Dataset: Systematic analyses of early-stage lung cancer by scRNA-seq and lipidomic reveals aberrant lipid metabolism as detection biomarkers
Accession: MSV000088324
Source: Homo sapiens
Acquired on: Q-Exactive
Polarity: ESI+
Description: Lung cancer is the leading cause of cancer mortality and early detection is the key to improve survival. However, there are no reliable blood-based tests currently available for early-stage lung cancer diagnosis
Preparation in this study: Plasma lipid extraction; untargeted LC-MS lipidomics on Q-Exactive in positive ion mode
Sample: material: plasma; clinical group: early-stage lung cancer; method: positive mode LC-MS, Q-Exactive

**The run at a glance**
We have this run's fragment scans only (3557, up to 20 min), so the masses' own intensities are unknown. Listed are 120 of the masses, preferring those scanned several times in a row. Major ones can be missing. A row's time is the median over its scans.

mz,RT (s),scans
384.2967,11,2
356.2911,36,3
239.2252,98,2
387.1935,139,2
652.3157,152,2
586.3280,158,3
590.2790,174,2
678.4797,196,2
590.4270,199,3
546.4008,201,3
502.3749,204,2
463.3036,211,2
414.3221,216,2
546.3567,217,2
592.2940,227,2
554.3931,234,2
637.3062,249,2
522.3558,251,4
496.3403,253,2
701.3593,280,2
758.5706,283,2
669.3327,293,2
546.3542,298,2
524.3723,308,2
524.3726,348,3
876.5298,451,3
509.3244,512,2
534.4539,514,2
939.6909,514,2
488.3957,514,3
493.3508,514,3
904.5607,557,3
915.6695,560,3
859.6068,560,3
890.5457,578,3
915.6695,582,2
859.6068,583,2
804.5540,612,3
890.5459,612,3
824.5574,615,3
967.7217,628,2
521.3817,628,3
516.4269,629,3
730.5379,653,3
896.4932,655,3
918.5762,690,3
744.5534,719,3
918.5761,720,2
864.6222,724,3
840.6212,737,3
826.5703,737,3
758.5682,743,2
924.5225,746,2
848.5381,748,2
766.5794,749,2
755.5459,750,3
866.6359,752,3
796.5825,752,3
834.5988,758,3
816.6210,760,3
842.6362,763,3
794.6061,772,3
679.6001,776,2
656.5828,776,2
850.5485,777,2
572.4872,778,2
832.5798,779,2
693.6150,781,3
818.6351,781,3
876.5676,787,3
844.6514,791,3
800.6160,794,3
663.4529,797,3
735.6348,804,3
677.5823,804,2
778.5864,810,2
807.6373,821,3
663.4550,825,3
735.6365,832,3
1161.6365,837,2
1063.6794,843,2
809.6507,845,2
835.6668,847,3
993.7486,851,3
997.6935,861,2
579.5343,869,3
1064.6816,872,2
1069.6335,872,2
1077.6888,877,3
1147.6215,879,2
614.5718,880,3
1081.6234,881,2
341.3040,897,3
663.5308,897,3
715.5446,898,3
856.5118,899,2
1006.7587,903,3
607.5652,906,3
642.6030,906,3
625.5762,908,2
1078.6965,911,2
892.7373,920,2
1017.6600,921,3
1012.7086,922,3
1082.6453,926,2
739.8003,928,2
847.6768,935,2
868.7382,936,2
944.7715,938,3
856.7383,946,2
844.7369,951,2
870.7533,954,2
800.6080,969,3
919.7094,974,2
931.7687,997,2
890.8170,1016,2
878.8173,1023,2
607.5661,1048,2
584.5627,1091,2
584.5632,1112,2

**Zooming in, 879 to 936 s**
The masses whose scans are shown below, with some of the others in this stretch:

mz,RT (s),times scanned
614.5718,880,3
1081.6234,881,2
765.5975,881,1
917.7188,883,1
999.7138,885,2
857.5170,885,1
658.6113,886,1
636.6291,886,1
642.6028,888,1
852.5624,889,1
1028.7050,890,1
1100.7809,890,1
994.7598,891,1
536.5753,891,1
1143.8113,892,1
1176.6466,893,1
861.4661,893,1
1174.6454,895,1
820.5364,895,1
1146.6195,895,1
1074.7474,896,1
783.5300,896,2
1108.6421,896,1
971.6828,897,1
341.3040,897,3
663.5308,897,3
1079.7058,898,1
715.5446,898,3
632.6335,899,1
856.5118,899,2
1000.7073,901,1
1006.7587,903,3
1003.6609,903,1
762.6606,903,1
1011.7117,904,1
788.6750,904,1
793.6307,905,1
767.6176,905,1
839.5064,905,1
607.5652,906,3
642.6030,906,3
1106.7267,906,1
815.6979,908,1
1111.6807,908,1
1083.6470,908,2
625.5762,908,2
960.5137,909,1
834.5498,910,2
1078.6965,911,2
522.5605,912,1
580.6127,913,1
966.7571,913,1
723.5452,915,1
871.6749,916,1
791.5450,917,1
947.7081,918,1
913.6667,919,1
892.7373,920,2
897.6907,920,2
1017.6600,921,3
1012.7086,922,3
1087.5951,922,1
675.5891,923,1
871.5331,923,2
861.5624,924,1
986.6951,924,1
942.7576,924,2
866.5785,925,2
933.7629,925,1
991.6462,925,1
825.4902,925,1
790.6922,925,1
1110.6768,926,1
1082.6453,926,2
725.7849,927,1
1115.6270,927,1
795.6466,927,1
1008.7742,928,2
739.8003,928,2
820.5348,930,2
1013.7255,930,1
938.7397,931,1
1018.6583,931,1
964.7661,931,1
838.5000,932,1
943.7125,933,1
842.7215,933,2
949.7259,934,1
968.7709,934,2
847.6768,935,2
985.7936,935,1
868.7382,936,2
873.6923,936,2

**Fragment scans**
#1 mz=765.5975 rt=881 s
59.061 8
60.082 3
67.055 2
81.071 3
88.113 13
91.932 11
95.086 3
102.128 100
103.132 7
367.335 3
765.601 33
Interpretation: Ion formula probably C47H82NaO6+. A better scan would help confirm this. Some main peaks are unassigned, so the spectrum may be mixed.

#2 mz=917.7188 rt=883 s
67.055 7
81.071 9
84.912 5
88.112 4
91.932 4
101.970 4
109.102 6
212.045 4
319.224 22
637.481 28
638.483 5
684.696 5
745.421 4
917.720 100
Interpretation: Ion formula probably C57H98NaO7+.

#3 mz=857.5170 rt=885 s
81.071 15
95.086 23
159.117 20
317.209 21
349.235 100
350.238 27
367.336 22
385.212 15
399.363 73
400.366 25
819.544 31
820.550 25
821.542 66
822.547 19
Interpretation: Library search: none. No confident formula. Mass differences fit HCl to 821.542. Low-mass fragments fit 95.086 C7H11+, 81.071 C6H9+.

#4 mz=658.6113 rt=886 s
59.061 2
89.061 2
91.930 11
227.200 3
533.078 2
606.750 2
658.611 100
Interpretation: The ion is C41H81NNaO3+. Another ion of the same compound would help confirm this.

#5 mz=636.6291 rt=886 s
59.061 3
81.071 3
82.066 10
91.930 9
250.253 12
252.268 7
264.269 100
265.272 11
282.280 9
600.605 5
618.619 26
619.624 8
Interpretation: Assigned ions: 618.619 C41H80NO2+, 264.269 C18H34N+, 250.253 C17H32N+, 82.066 C5H8N+. Level 3: Cer 18:1;O2/23:0 | C41H81NO3 | [M+H]+.

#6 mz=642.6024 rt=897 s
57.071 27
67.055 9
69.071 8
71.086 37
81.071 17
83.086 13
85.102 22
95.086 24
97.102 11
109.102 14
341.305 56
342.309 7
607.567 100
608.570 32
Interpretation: Assigned ions: 607.567 C39H75O4+, 341.305 C21H41O3+, 71.086 C5H11+, 57.071 C4H9+. Level 3: DG 18:0_18:0 | C39H76O5 | [M+NH4]+.

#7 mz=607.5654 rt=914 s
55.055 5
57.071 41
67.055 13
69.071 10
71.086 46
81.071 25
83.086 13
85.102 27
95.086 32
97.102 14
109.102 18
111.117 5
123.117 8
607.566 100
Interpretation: This mass peaks at the same time as that of scan 6, and the two masses fit one molecule, C39H76O5, as [M+NH4]+ there and [M+H-H2O]+ here. So this ion is probably C39H75O4+.

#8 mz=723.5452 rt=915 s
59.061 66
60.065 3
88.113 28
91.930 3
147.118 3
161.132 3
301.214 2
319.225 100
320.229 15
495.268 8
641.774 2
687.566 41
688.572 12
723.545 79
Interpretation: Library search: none. No confident formula. Low-mass fragments fit 88.113 C5H14N+, 59.061 C2H7N2+.

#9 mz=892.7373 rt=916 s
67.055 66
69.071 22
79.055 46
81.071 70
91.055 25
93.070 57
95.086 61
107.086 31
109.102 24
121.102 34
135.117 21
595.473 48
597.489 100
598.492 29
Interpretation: Peaks explained: 597.489 C39H65O4+, 95.086 C7H11+, 81.071 C6H9+, 67.055 C5H7+. triacylglycerol; TG 54:8; C57H94O6; [M+NH4]+. Sum composition; the individual chains are not resolved.

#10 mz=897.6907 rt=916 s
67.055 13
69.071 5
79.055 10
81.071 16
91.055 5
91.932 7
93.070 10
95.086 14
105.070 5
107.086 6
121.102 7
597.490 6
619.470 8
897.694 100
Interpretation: Comes out with scan 9, and the two masses fit one molecule, C57H94O6, as [M+NH4]+ there and [M+Na]+ here. The ion is then C57H94NaO6+.

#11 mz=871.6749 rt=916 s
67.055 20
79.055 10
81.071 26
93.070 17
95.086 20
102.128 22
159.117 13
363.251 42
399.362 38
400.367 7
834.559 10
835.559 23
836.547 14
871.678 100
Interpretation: Ion formula probably C55H92NaO6+.

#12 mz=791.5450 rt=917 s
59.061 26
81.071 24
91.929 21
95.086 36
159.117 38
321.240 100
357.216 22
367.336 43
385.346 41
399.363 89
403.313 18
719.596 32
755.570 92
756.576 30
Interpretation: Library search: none. No confident formula. Mass differences fit HCl to 755.570. Low-mass fragments fit 95.086 C7H11+, 81.071 C6H9+, 59.061 C2H7N2+.

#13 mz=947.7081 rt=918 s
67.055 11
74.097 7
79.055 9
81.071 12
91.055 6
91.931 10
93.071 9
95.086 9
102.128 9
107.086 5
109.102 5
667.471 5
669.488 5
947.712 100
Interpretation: Assigned product ions: 81.071 C6H9+, 67.055 C5H7+. Ion formula probably C61H96NaO6+.

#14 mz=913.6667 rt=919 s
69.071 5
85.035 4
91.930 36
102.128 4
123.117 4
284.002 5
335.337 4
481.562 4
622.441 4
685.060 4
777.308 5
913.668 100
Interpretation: Appears at about the same time as scan 9, and together they fit one molecule, C57H94O6, as [M+NH4]+ there and [M+K]+ here. That would make the ion C57H94KO6+.

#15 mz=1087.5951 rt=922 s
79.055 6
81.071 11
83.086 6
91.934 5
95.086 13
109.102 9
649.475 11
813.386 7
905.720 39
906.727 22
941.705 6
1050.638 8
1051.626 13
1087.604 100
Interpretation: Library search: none. No confident formula. Mass differences fit HCl to 1051.626. Low-mass fragments fit 109.102 C8H13+, 95.086 C7H11+, 83.086 C6H11+, 81.071 C6H9+, 79.055 C6H7+.

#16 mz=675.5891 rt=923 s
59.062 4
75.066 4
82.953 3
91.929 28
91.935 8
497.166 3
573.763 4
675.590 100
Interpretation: Likely inorganic or metal-containing ion. A better scan would help confirm this.

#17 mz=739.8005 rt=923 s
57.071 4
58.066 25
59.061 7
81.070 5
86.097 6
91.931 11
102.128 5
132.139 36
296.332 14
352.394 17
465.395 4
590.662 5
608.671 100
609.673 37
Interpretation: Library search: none. No confident formula. Low-mass fragments fit 132.139 C7H18NO+, 86.097 C5H12N+, 59.061 C2H7N2+, 58.066 C3H8N+.

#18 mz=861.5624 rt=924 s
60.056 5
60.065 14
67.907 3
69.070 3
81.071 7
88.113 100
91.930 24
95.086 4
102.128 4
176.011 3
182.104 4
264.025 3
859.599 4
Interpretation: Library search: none. No confident formula. Low-mass fragments fit 88.113 C5H14N+, 81.071 C6H9+.

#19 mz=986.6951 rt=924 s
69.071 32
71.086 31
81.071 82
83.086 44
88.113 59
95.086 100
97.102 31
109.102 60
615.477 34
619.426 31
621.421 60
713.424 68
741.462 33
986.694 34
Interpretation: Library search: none. No confident formula. Low-mass fragments fit 109.102 C8H13+, 95.086 C7H11+, 88.113 C5H14N+, 83.086 C6H11+, 81.071 C6H9+.

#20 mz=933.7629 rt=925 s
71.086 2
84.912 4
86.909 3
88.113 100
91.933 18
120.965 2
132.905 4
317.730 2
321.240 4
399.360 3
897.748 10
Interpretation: Ion formula probably C59H101N2O6+. Another ion of the same compound would help confirm this.

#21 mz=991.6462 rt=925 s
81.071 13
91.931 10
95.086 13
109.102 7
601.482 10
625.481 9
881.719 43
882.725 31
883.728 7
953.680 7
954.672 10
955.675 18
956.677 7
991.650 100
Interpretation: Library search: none. No confident formula. Mass differences fit HCl to 955.675. Low-mass fragments fit 109.102 C8H13+, 95.086 C7H11+, 81.071 C6H9+.

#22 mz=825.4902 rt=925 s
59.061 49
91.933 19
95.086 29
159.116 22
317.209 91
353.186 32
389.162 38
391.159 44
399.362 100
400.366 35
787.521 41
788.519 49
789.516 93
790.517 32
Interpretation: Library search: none. No confident formula. Mass differences fit HCl to 789.516. Low-mass fragments fit 95.086 C7H11+, 59.061 C2H7N2+.

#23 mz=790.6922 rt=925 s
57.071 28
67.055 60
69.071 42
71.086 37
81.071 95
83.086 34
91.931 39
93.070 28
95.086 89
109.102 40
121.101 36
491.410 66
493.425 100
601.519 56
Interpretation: Fragment formulas: 493.425 C31H57O4+, 95.086 C7H11+, 81.071 C6H9+. Level 3: TG 46:3 | C49H88O6 | [M+NH4]+.

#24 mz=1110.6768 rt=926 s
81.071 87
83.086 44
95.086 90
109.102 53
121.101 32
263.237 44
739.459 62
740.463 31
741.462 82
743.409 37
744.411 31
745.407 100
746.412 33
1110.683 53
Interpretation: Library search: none. No confident formula. Low-mass fragments fit 109.102 C8H13+, 95.086 C7H11+, 83.086 C6H11+, 81.071 C6H9+.

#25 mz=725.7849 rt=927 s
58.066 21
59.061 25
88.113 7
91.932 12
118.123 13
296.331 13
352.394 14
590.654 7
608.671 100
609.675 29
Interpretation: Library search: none. No confident formula. Low-mass fragments fit 118.123 C6H16NO+, 88.113 C5H14N+, 59.061 C2H7N2+, 58.066 C3H8N+.

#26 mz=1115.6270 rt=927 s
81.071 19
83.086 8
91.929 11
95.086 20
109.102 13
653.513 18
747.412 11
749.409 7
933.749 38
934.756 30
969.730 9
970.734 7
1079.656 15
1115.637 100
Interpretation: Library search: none. No confident formula. Mass differences fit HCl to 1079.656. Low-mass fragments fit 109.102 C8H13+, 95.086 C7H11+, 83.086 C6H11+, 81.071 C6H9+.

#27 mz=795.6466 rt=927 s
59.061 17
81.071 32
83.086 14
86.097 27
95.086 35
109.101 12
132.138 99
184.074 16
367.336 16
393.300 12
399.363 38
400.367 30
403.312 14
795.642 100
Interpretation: Elutes with scan 23, and the two masses fit one molecule, C49H88O6, as [M+NH4]+ there and [M+Na]+ here. From this scan alone: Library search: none. No confident formula. Low-mass fragments fit 132.138 C7H18NO+, 95.086 C7H11+, 86.097 C5H12N+, 81.071 C6H9+, 59.061 C2H7N2+.

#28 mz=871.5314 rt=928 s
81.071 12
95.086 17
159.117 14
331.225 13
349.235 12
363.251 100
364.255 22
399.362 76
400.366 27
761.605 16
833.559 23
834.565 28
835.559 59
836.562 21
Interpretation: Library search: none. No confident formula. Mass differences fit HCl to 835.559. Low-mass fragments fit 95.086 C7H11+, 81.071 C6H9+.

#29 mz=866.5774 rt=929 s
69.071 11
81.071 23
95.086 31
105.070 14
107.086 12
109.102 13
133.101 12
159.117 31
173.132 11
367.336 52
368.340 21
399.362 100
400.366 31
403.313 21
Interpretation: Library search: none. No confident formula. Low-mass fragments fit 109.102 C8H13+, 107.086 C8H11+, 105.070 C8H9+, 95.086 C7H11+, 81.071 C6H9+.

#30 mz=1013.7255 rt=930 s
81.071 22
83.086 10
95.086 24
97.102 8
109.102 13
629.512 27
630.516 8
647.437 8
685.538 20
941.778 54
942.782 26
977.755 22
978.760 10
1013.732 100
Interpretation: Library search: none. No confident formula. Mass differences fit HCl to 977.755. Low-mass fragments fit 109.102 C8H13+, 97.102 C7H13+, 95.086 C7H11+, 83.086 C6H11+, 81.071 C6H9+.

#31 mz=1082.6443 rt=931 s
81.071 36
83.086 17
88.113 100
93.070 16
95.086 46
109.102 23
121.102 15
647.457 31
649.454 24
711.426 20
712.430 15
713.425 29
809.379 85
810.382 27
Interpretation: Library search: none. No confident formula. Low-mass fragments fit 109.102 C8H13+, 95.086 C7H11+, 88.113 C5H14N+, 83.086 C6H11+, 81.071 C6H9+.

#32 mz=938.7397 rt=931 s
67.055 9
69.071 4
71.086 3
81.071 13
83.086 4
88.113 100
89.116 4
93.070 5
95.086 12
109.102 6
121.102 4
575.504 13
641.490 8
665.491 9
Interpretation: Ion formula probably C58H100NO8+. Another ion of the same compound would help confirm this.

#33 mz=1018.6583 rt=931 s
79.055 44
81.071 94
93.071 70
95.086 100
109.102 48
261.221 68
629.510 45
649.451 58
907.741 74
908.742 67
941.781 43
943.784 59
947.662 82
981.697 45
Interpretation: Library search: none. No confident formula. Low-mass fragments fit 109.102 C8H13+, 95.086 C7H11+, 93.071 C7H9+, 81.071 C6H9+, 79.055 C6H7+.

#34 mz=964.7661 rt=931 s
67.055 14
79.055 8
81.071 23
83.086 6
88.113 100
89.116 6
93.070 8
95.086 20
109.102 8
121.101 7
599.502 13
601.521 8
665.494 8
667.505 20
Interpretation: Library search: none. No confident formula. Low-mass fragments fit 95.086 C7H11+, 93.070 C7H9+, 88.113 C5H14N+, 81.071 C6H9+, 67.055 C5H7+.

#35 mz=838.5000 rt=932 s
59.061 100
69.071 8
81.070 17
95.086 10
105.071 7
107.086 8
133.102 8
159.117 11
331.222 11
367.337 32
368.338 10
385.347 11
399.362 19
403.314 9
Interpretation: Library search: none. No confident formula. Low-mass fragments fit 133.102 C10H13+, 107.086 C8H11+, 95.086 C7H11+, 81.070 C6H9+, 59.061 C2H7N2+.

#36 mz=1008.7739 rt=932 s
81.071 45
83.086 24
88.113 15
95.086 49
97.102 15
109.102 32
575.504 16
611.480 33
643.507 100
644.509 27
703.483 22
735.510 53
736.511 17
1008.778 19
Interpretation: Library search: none. No confident formula. Low-mass fragments fit 109.102 C8H13+, 95.086 C7H11+, 88.113 C5H14N+, 83.086 C6H11+, 81.071 C6H9+.

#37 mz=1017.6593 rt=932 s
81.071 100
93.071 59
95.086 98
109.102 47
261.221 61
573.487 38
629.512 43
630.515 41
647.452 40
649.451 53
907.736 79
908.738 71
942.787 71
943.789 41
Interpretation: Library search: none. No confident formula. Low-mass fragments fit 109.102 C8H13+, 95.086 C7H11+, 93.071 C7H9+, 81.071 C6H9+.

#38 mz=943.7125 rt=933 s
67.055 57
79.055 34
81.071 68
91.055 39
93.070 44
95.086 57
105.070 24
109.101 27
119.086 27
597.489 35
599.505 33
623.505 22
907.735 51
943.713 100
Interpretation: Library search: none. No confident formula. Mass differences fit HCl to 907.735. Low-mass fragments fit 95.086 C7H11+, 93.070 C7H9+, 91.055 C7H7+, 81.071 C6H9+, 67.055 C5H7+.

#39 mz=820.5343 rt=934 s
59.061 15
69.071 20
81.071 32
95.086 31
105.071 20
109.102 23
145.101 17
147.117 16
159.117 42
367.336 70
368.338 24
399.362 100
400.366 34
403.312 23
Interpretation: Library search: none. No confident formula. Low-mass fragments fit 109.102 C8H13+, 105.071 C8H9+, 95.086 C7H11+, 81.071 C6H9+, 69.071 C5H9+.

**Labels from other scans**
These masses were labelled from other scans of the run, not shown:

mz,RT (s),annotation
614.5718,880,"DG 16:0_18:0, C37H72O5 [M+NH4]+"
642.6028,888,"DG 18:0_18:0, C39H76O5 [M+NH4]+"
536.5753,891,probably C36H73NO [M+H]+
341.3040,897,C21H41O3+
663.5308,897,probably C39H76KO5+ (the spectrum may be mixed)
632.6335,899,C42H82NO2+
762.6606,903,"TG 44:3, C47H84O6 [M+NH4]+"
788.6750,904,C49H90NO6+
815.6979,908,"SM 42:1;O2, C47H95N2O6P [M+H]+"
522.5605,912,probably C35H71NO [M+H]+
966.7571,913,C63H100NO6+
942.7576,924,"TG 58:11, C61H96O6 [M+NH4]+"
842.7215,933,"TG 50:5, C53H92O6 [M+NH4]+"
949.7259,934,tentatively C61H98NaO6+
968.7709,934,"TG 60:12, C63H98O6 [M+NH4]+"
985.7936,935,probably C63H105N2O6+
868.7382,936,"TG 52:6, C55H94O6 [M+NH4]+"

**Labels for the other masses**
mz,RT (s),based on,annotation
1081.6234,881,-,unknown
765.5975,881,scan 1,tentatively C47H82NaO6+ (the spectrum may be mixed)
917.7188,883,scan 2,tentatively C57H98NaO7+
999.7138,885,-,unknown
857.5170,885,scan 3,unknown
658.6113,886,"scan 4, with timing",probably [M+Na]+ of the molecule that gives 636.6291 (Cer 18:1;O2/23:0)
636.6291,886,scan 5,"Cer 18:1;O2/23:0, C41H81NO3 [M+H]+"
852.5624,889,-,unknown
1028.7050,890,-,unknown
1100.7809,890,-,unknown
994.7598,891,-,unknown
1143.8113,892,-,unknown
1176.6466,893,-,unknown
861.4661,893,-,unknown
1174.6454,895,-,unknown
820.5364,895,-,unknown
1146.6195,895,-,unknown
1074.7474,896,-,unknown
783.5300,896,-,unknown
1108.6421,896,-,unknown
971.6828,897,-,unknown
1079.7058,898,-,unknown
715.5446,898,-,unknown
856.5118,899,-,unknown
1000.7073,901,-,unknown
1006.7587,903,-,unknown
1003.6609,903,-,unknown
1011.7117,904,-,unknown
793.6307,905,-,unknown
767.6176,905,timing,probably [M+Na]+ of the molecule that gives 762.6606 (TG 44:3)
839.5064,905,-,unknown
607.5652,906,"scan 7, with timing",probably [M+H-H2O]+ of the molecule that gives 642.6030 (DG 18:0_18:0)
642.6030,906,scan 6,"DG 18:0_18:0, C39H76O5 [M+NH4]+"
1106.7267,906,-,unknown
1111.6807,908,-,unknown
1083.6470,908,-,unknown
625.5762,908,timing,probably [M+H]+ of the molecule that gives 642.6030 (DG 18:0_18:0)
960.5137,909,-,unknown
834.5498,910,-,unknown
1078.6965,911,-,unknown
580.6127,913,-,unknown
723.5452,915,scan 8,unknown
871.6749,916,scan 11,tentatively C55H92NaO6+
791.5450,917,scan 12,unknown
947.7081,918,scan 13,tentatively C61H96NaO6+
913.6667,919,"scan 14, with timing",probably [M+K]+ of the molecule that gives 892.7373 (TG 54:8)
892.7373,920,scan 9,"TG 54:8, C57H94O6 [M+NH4]+"
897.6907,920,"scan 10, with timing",probably [M+Na]+ of the molecule that gives 892.7373 (TG 54:8)
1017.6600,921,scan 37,unknown
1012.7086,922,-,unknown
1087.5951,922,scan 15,unknown
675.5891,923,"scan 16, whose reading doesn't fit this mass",unknown
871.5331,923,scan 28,unknown
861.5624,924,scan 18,unknown
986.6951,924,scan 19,unknown
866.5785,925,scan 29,unknown
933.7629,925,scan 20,tentatively C59H101N2O6+
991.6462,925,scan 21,unknown
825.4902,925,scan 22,unknown
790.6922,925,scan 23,"TG 46:3, C49H88O6 [M+NH4]+"
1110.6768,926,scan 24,unknown
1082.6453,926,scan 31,unknown
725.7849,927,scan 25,unknown
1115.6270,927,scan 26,unknown
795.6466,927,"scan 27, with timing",probably [M+Na]+ of the molecule that gives 790.6922 (TG 46:3)
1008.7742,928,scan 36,unknown
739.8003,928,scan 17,unknown
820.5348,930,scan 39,unknown
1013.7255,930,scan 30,unknown
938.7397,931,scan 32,tentatively C58H100NO8+
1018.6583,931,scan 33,unknown
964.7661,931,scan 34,unknown
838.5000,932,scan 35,unknown
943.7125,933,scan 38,unknown
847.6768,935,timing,probably [M+Na]+ of the molecule that gives 842.7215 (TG 50:5)
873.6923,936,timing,probably [M+Na]+ of the molecule that gives 868.7382 (TG 52:6)

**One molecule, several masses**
- At 886 s, 2 masses probably come from one molecule, Cer 18:1;O2/23:0 (C41H81NO3): 636.6291 [M+H]+ and 658.6113 [M+Na]+.
- At 903 s, 2 masses probably come from one molecule, TG 44:3 (C47H84O6): 762.6606 [M+NH4]+ and 767.6176 [M+Na]+.
- At 906 s, 3 masses probably come from one molecule, DG 18:0_18:0 (C39H76O5): 642.6030 [M+NH4]+, 625.5762 [M+H]+ and 607.5652 [M+H-H2O]+.
- At 920 s, 3 masses probably come from one molecule, TG 54:8 (C57H94O6): 892.7373 [M+NH4]+, 897.6907 [M+Na]+ and 913.6667 [M+K]+.
- At 925 s, 2 masses probably come from one molecule, TG 46:3 (C49H88O6): 790.6922 [M+NH4]+ and 795.6466 [M+Na]+.
- At 933 s, 2 masses probably come from one molecule, TG 50:5 (C53H92O6): 842.7215 [M+NH4]+ and 847.6768 [M+Na]+.
- At 936 s, 2 masses probably come from one molecule, TG 52:6 (C55H94O6): 868.7382 [M+NH4]+ and 873.6923 [M+Na]+.